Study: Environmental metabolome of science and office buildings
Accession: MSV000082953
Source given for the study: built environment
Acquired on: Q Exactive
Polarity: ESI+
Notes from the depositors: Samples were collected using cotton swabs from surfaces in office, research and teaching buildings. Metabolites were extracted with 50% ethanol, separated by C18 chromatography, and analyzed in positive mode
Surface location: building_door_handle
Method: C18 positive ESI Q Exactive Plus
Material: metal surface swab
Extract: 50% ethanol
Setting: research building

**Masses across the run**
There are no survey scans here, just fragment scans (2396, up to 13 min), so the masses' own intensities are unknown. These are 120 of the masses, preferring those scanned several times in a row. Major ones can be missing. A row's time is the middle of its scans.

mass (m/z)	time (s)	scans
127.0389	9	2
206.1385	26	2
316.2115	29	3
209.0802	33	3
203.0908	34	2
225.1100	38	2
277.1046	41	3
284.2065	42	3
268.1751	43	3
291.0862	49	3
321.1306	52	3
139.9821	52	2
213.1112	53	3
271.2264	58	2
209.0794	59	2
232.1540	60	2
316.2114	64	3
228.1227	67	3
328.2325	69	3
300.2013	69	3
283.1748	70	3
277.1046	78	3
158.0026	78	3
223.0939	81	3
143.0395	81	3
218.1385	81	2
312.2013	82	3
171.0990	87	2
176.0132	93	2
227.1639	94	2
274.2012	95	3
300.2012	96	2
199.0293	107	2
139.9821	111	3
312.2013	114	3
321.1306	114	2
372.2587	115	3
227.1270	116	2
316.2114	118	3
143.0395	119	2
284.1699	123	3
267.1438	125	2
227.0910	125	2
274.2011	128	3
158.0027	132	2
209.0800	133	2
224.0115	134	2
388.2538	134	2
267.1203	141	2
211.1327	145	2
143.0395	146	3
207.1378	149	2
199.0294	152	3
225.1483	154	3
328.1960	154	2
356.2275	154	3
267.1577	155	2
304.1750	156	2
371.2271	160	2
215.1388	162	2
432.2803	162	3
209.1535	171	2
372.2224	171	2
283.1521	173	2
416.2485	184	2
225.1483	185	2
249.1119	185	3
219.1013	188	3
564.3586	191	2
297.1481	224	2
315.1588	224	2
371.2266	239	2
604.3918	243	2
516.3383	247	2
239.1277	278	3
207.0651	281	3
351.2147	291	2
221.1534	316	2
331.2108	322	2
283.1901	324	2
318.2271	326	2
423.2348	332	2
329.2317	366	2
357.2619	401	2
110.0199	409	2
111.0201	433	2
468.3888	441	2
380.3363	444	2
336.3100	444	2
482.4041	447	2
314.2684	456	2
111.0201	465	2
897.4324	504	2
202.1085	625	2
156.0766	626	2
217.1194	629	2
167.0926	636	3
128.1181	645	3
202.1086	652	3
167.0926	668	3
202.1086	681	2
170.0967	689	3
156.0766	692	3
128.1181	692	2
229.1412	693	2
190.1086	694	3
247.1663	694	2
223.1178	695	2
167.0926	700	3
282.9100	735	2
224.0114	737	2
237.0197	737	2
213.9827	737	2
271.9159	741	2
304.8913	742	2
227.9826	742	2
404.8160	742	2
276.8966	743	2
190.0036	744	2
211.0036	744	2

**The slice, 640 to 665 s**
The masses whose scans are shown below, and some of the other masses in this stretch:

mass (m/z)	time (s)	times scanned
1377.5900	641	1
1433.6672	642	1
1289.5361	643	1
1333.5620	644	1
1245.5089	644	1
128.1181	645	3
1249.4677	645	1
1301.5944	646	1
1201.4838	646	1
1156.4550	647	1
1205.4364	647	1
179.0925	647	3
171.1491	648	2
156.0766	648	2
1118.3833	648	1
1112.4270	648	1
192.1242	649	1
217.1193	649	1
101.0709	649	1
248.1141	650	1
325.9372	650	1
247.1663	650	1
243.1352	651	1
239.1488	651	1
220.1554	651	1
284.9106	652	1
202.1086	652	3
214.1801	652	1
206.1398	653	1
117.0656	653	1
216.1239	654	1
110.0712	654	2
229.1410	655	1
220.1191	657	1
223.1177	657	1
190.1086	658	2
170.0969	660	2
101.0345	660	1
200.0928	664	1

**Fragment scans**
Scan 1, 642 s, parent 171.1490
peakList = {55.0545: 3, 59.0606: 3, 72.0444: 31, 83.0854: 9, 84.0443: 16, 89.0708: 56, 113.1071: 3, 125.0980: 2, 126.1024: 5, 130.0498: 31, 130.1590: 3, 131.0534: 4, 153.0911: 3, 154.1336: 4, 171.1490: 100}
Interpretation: C9H19N2O+; most likely C9H18N2O as [M+H]+. No structure assigned. Estimated probability 0.89.
Chance of each structure for C9H18N2O [M+H]+: 3-Cyclohexyl-1,1-dimethylurea, CN(C)C(=O)NC1CCCCC1: 24%; other: 76%
Annotated peaks: 171.1490 = C9H19N2O+ (precursor); 113.1071 = C6H13N2+ loss of C3H6O; 89.0708 = C3H9N2O+ loss of C6H10; 84.0443 = C4H6NO+ loss of C5H13N; 83.0854 = C6H11+ loss of C3H8N2O; 72.0444 = C3H6NO+ loss of C6H13N; 59.0606 = C2H7N2+; 55.0545 = C4H7+

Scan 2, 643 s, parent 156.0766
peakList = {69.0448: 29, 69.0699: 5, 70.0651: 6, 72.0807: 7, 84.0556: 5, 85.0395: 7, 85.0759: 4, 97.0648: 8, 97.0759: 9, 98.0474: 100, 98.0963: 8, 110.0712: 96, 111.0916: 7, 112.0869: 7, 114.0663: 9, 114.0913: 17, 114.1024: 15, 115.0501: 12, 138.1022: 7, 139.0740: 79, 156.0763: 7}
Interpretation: [M+H]+ of C6H9N3O2, probably histidine, NC(Cc1c[nH]cn1)C(=O)O. Estimated probability 0.76.
Chance of each structure for C6H9N3O2 [M+H]+: histidine, NC(Cc1c[nH]cn1)C(=O)O: 76%; other: 24%
Annotated peaks: 156.0763 = C6H10N3O2+ (precursor); 139.0740 = C6H9N3O+•; 115.0501 = C4H7N2O2+ loss of C2H3N; 114.0663 = C4H8N3O+ loss of C2H2O; 112.0869 = C5H10N3+ loss of CO2; 110.0712 = C5H8N3+ histidine immonium; 97.0759 = C5H9N2+ loss of CHNO2; 85.0759 = C4H9N2+ loss of C2HNO2; 85.0395 = C3H5N2O+ loss of C3H5NO; 84.0556 = C3H6N3+ loss of C3H4O2; 72.0807 = C4H10N+ loss of C2N2O2; 70.0651 = C4H8N+ loss of C2H2N2O2; 69.0699 = C5H9+ loss of CHN3O2; 69.0448 = C3H5N2+ loss of C3H5NO2

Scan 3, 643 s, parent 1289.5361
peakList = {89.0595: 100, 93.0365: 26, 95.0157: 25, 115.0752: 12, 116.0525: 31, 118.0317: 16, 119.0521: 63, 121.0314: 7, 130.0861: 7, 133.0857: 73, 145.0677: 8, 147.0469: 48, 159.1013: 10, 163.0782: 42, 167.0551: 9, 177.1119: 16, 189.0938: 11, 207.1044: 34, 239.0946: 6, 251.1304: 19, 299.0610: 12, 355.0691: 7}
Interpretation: Small ions: 159.1013 C8H15O3+, 130.0861 C6H12NO2+, 115.0752 C6H11O2+, 89.0595 C4H9O2+. No formula scored well. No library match.

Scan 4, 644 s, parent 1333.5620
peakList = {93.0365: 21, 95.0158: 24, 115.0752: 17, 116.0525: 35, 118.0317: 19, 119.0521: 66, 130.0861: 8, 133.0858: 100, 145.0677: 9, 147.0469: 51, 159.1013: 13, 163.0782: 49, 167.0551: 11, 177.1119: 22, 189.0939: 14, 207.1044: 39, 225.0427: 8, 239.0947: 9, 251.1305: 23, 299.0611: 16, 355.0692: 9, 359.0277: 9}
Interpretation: Small ions: 159.1013 C8H15O3+, 130.0861 C6H12NO2+, 115.0752 C6H11O2+. No formula scored well. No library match.

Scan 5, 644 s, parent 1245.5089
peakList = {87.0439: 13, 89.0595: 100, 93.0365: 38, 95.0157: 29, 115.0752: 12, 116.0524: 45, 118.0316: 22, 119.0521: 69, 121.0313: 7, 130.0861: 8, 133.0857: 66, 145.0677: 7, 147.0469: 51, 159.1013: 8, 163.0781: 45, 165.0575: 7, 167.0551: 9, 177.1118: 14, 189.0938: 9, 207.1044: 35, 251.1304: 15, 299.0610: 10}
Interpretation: Small ions: 159.1013 C8H15O3+, 130.0861 C6H12NO2+, 115.0752 C6H11O2+, 89.0595 C4H9O2+, 87.0439 C4H7O2+. No formula scored well. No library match.

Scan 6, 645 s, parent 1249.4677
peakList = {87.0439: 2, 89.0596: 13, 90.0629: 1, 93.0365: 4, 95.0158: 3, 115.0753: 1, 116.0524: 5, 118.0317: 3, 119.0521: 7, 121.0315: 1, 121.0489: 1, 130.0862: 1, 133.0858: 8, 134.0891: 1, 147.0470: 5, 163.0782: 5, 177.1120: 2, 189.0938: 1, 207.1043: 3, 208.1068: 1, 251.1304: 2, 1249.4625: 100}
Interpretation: Small ions: 130.0862 C6H12NO2+, 115.0753 C6H11O2+, 89.0596 C4H9O2+, 87.0439 C4H7O2+. No formula scored well. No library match.

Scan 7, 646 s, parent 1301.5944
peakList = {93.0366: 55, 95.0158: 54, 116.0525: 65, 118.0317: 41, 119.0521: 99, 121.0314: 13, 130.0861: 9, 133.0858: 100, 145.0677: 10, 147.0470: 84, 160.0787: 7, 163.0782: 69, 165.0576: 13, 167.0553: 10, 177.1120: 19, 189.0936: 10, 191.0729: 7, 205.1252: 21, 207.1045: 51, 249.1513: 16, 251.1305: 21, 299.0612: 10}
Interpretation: Small ions: 130.0861 C6H12NO2+. No formula scored well. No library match.

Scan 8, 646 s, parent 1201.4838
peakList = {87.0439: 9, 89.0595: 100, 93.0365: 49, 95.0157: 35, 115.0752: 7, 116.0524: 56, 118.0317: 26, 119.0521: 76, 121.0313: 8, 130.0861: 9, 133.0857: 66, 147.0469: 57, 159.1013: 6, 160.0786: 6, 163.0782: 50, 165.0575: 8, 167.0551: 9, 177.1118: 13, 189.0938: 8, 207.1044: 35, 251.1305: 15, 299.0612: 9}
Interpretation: Small ions: 159.1013 C8H15O3+, 130.0861 C6H12NO2+, 115.0752 C6H11O2+, 89.0595 C4H9O2+, 87.0439 C4H7O2+. No formula scored well. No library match.

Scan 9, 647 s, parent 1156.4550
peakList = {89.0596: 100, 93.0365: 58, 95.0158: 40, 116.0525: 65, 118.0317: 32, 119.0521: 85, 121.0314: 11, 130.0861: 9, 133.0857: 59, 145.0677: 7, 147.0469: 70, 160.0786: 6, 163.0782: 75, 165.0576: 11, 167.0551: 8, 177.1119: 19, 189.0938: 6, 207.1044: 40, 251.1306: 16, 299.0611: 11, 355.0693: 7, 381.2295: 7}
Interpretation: Small ions: 130.0861 C6H12NO2+, 89.0596 C4H9O2+. No formula scored well. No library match.

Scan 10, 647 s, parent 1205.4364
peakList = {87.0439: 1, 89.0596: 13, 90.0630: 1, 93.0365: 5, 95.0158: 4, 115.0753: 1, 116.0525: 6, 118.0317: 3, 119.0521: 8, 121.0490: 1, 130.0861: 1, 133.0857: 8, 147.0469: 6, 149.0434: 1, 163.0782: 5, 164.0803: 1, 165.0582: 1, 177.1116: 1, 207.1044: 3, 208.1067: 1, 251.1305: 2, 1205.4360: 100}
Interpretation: Small ions: 130.0861 C6H12NO2+, 115.0753 C6H11O2+, 89.0596 C4H9O2+, 87.0439 C4H7O2+. No formula scored well. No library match.

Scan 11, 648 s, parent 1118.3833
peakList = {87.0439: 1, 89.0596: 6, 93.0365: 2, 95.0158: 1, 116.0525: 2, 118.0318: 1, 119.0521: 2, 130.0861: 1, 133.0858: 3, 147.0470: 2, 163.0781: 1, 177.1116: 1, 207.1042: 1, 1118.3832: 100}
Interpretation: Small ions: 130.0861 C6H12NO2+, 89.0596 C4H9O2+, 87.0439 C4H7O2+. No formula scored well. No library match.

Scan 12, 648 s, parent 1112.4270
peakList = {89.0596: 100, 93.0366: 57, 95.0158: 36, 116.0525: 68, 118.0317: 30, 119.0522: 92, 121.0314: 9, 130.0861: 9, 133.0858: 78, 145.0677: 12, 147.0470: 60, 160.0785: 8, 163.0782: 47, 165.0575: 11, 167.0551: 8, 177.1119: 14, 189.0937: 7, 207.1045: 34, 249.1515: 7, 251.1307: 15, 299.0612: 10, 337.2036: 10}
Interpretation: Small ions: 130.0861 C6H12NO2+, 89.0596 C4H9O2+. No formula scored well. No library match.

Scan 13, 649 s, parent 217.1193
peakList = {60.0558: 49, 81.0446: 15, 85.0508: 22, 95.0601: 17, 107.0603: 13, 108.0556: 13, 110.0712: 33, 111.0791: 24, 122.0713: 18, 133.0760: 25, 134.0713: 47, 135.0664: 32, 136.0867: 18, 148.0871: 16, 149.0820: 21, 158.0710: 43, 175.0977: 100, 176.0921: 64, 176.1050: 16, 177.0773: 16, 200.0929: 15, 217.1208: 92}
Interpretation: Best ion formula, uncertain: C10H13N6+. Estimated probability 0.81.
Annotated peaks: 217.1208 = C10H13N6+ (precursor); 200.0929 = C10H10N5+ loss of NH3; 176.1050 = C9H12N4+•; 176.0921 = C8H10N5+ loss of C2H3N; 175.0977 = C9H11N4+ loss of CH2N2; 158.0710 = C9H8N3+ loss of CH5N3; 149.0820 = C7H9N4+ loss of C3H4N2; 148.0871 = C8H10N3+ loss of C2H3N3; 136.0867 = C7H10N3+ loss of C3H3N3; 135.0664 = C6H7N4+ loss of C4H6N2; 134.0713 = C7H8N3+ loss of C3H5N3; 122.0713 = C6H8N3+ loss of C4H5N3; 110.0712 = C5H8N3+; 108.0556 = C5H6N3+; 107.0603 = C6H7N2+; 95.0601 = C5H7N2+; 81.0446 = C4H5N2+

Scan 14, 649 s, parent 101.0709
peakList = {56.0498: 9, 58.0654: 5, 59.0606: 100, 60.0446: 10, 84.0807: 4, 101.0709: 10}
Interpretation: C4H9N2O+; most likely C4H8N2O as [M+H]+. No structure assigned. Estimated probability 0.81.
Annotated peaks: 101.0709 = C4H9N2O+ (precursor); 60.0446 = C2H6NO+ loss of C2H3N; 59.0606 = C2H7N2+ loss of C2H2O; 58.0654 = C3H8N+ loss of HNCO; 56.0498 = C3H6N+ loss of CH3NO

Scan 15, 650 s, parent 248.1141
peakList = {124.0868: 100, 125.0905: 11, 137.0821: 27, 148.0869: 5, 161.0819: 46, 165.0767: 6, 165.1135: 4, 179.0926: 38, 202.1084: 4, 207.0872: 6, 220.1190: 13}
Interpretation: Best ion formula, uncertain: C11H14N5O2+. Estimated probability 0.61.
Annotated peaks: 220.1190 = C10H14N5O+ loss of CO; 207.0872 = C9H11N4O2+ loss of C2H3N; 202.1084 = C10H12N5+ loss of CH2O2; 179.0926 = C8H11N4O+ loss of C3H3NO; 165.1135 = C8H13N4+ loss of C3HNO2; 165.0767 = C7H9N4O+ loss of C4H5NO; 161.0819 = C8H9N4+ loss of C3H5NO2; 148.0869 = C8H10N3+; 137.0821 = C6H9N4+; 124.0868 = C6H10N3+

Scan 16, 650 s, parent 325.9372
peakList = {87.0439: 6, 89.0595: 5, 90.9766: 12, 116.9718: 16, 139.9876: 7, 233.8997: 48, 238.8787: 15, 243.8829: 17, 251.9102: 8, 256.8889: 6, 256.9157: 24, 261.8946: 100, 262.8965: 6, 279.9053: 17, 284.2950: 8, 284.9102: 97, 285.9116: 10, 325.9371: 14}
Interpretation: Likely inorganic or metal-containing ion. Estimated probability 0.80.

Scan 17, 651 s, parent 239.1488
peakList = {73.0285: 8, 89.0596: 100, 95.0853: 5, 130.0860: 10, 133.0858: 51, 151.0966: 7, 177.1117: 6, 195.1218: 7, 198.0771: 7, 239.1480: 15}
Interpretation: [M+H]+ of C10H22O6; probably pentaethylene glycol, OCCOCCOCCOCCOCCO or a near isomer. Estimated probability 0.80. Class: Organooxygen compounds.
Chance of each structure for C10H22O6 [M+H]+: pentaethylene glycol, OCCOCCOCCOCCOCCO: 43%; other: 57%
Annotated peaks: 239.1480 = C10H23O6+ (precursor); 195.1218 = C8H19O5+ loss of C2H4O; 151.0966 = C6H15O4+ loss of C4H8O2; 95.0853 = C7H11+; 89.0596 = C4H9O2+; 73.0285 = C3H5O2+

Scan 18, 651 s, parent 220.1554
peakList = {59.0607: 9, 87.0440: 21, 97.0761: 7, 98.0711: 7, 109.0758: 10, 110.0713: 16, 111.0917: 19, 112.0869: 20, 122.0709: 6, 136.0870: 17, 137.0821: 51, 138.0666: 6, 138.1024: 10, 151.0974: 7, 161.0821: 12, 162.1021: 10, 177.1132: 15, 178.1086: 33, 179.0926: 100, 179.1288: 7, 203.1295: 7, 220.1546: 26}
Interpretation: Best ion formula, uncertain: C11H18N5+. Estimated probability 0.52.
Annotated peaks: 220.1546 = C11H18N5+ (precursor); 203.1295 = C11H15N4+ loss of NH3; 179.1288 = C9H15N4+ loss of C2H3N; 178.1086 = C8H12N5+ loss of C3H6; 162.1021 = C9H12N3+ loss of C2H6N2; 161.0821 = C8H9N4+ loss of C3H9N; 151.0974 = C7H11N4+ loss of C4H7N; 138.1024 = C7H12N3+ loss of C4H6N2; 137.0821 = C6H9N4+ loss of C5H9N; 136.0870 = C7H10N3+ loss of C4H8N2; 122.0709 = C6H8N3+ loss of C5H10N2; 112.0869 = C5H10N3+; 111.0917 = C6H11N2+; 110.0713 = C5H8N3+; 109.0758 = C6H9N2+; 98.0711 = C4H8N3+; 97.0761 = C5H9N2+; 59.0607 = C2H7N2+

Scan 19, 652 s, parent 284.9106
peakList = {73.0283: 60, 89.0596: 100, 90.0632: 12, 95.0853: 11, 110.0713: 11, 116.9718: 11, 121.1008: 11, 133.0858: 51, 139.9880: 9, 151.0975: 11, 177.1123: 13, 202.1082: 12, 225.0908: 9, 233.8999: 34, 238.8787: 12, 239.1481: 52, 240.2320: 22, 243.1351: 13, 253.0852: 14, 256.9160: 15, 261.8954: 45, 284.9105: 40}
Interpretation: Likely inorganic or metal-containing ion. This scan alone may not settle the call. Estimated probability 0.78.

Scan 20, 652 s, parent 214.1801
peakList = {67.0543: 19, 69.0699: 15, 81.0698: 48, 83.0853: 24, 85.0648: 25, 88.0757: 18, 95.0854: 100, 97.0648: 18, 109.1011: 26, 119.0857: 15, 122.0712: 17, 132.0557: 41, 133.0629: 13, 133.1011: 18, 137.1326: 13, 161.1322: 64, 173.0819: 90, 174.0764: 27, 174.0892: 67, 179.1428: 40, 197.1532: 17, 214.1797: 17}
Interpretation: C12H24NO2+; most likely C12H20O2 as [M+NH4]+. No structure assigned. Estimated probability 0.76.
Annotated peaks: 214.1797 = C12H24NO2+ (precursor); 197.1532 = C12H21O2+ loss of NH3; 179.1428 = C12H19O+ loss of H2O + NH3; 161.1322 = C12H17+ loss of 2 H2O + NH3; 137.1326 = C10H17+ loss of C2H7NO2; 119.0857 = C9H11+; 109.1011 = C8H13+; 97.0648 = C6H9O+; 95.0854 = C7H11+; 85.0648 = C5H9O+; 83.0853 = C6H11+; 81.0698 = C6H9+; 69.0699 = C5H9+; 67.0543 = C5H7+

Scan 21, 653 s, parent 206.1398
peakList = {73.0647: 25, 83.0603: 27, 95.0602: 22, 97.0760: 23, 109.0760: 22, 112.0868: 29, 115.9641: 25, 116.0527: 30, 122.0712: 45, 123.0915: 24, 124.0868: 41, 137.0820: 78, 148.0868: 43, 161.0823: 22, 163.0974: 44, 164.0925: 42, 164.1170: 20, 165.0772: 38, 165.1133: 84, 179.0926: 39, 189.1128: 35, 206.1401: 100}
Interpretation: Best ion formula, uncertain: C10H16N5+. Estimated probability 0.88.
Annotated peaks: 206.1401 = C10H16N5+ (precursor); 189.1128 = C10H13N4+ loss of NH3; 165.1133 = C8H13N4+ loss of C2H3N; 164.0925 = C7H10N5+ loss of C3H6; 163.0974 = C8H11N4+ loss of C2H5N; 161.0823 = C8H9N4+ loss of C2H7N; 148.0868 = C8H10N3+ loss of C2H6N2; 137.0820 = C6H9N4+ loss of C4H7N; 124.0868 = C6H10N3+ loss of C4H6N2; 123.0915 = C7H11N2+ loss of C3H5N3; 122.0712 = C6H8N3+ loss of C4H8N2; 112.0868 = C5H10N3+ loss of C5H6N2; 109.0760 = C6H9N2+ loss of C4H7N3; 97.0760 = C5H9N2+; 95.0602 = C5H7N2+; 83.0603 = C4H7N2+

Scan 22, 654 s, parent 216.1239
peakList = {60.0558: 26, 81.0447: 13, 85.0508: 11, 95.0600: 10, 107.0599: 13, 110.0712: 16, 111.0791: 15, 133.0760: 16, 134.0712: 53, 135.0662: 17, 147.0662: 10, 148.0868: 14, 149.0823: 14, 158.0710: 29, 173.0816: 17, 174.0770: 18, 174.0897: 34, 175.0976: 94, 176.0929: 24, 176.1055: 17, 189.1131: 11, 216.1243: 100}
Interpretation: Composition C11H14N5+; not identified further. Estimated probability 0.95.
Annotated peaks: 216.1243 = C11H14N5+ (precursor); 189.1131 = C10H13N4+ loss of HCN; 176.1055 = C9H12N4+•; 176.0929 = C8H10N5+ loss of C3H4; 175.0976 = C9H11N4+ loss of C2H3N; 174.0897 = C9H10N4+•; 174.0770 = C8H8N5+ loss of C3H6; 173.0816 = C9H9N4+ loss of C2H5N; 158.0710 = C9H8N3+ loss of C2H6N2; 149.0823 = C7H9N4+ loss of C4H5N; 148.0868 = C8H10N3+ loss of C3H4N2; 147.0662 = C7H7N4+ loss of C4H7N; 135.0662 = C6H7N4+ loss of C5H7N; 134.0712 = C7H8N3+ loss of C4H6N2; 110.0712 = C5H8N3+; 107.0599 = C6H7N2+; 95.0600 = C5H7N2+; 81.0447 = C4H5N2+

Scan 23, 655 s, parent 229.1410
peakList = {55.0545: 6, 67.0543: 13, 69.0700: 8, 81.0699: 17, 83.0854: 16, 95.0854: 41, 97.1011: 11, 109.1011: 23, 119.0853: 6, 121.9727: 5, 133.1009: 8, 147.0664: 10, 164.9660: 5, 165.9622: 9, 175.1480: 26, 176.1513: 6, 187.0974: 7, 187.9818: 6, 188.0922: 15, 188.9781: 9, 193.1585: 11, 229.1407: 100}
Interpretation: No formula scored well. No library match.

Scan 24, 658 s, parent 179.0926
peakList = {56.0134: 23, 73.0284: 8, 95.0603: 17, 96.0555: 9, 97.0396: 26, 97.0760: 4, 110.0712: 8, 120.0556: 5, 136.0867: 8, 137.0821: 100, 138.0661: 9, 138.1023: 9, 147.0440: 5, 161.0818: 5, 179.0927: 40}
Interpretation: Composition C8H11N4O+; not identified further. Estimated probability 0.97.
Annotated peaks: 179.0927 = C8H11N4O+ (precursor); 161.0818 = C8H9N4+ loss of H2O; 138.0661 = C6H8N3O+ loss of C2H3N; 137.0821 = C6H9N4+ loss of C2H2O; 136.0867 = C7H10N3+ loss of HNCO; 120.0556 = C6H6N3+ loss of C2H5NO; 110.0712 = C5H8N3+ loss of C3H3NO; 97.0760 = C5H9N2+ loss of C3H2N2O; 97.0396 = C4H5N2O+ loss of C4H6N2; 96.0555 = C4H6N3+ loss of C4H5NO; 95.0603 = C5H7N2+ loss of C3H4N2O; 56.0134 = C2H2NO+

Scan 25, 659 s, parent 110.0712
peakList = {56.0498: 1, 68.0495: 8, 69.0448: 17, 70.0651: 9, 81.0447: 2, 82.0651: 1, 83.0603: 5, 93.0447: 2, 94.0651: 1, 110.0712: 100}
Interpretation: Composition C5H8N3+; not identified further. Estimated probability 1.00.
Annotated peaks: 110.0712 = C5H8N3+ (precursor); 93.0447 = C5H5N2+ loss of NH3; 83.0603 = C4H7N2+ loss of HCN; 81.0447 = C4H5N2+ loss of CH3N; 70.0651 = C4H8N+ loss of CN2; 69.0448 = C3H5N2+ loss of C2H3N; 68.0495 = C4H6N+ loss of CH2N2; 56.0498 = C3H6N+ loss of C2H2N2

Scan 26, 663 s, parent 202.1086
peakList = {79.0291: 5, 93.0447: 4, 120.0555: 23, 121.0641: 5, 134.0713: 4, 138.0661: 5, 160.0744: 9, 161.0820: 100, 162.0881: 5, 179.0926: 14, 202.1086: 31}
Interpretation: Composition C10H12N5+; not identified further. Estimated probability 0.99.
Annotated peaks: 202.1086 = C10H12N5+ (precursor); 161.0820 = C8H9N4+ loss of C2H3N; 134.0713 = C7H8N3+ loss of C3H4N2; 120.0555 = C6H6N3+ loss of C4H6N2; 93.0447 = C5H5N2+; 79.0291 = C4H3N2+

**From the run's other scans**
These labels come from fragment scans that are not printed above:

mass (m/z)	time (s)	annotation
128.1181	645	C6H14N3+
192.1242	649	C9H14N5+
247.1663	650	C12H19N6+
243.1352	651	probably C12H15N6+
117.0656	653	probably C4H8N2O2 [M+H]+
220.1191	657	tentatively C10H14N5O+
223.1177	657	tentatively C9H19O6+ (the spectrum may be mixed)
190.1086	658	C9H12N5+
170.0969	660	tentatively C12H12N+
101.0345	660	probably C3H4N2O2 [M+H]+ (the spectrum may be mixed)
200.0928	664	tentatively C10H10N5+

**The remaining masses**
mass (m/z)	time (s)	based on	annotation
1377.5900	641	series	likely an ethoxylated polymer, one of a series with steps of C2H4O
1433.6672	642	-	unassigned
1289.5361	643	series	likely an ethoxylated polymer, one of a series with steps of C2H4O
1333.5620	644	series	likely an ethoxylated polymer, one of a series with steps of C2H4O
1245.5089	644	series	likely an ethoxylated polymer, one of a series with steps of C2H4O
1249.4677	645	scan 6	unassigned
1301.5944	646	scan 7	unassigned
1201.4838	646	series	likely an ethoxylated polymer, one of a series with steps of C2H4O
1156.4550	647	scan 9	unassigned
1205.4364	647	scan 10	unassigned
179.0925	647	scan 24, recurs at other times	C8H11N4O+ (perhaps background, or a peak's tail)
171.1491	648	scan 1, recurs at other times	probably C9H18N2O [M+H]+ (perhaps background, or a peak's tail)
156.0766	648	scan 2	likely histidine, C6H9N3O2 [M+H]+
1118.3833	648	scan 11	unassigned
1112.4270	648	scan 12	unassigned
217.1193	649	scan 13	tentatively C10H13N6+
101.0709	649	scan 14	probably C4H8N2O [M+H]+
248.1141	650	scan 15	tentatively C11H14N5O2+
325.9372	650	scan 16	probably an inorganic or metal-containing ion
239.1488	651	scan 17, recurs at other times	likely pentaethylene glycol or an isomer, C10H22O6 [M+H]+, usually a lab contaminant (perhaps background, or a peak's tail)
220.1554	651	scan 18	tentatively C11H18N5+
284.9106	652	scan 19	probably an inorganic or metal-containing ion
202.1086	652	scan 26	C10H12N5+
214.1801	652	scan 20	probably C12H20O2 [M+NH4]+
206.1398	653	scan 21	tentatively C10H16N5+
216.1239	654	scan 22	C11H14N5+
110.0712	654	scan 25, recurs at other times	C5H8N3+ (perhaps background, or a peak's tail)
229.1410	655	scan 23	unassigned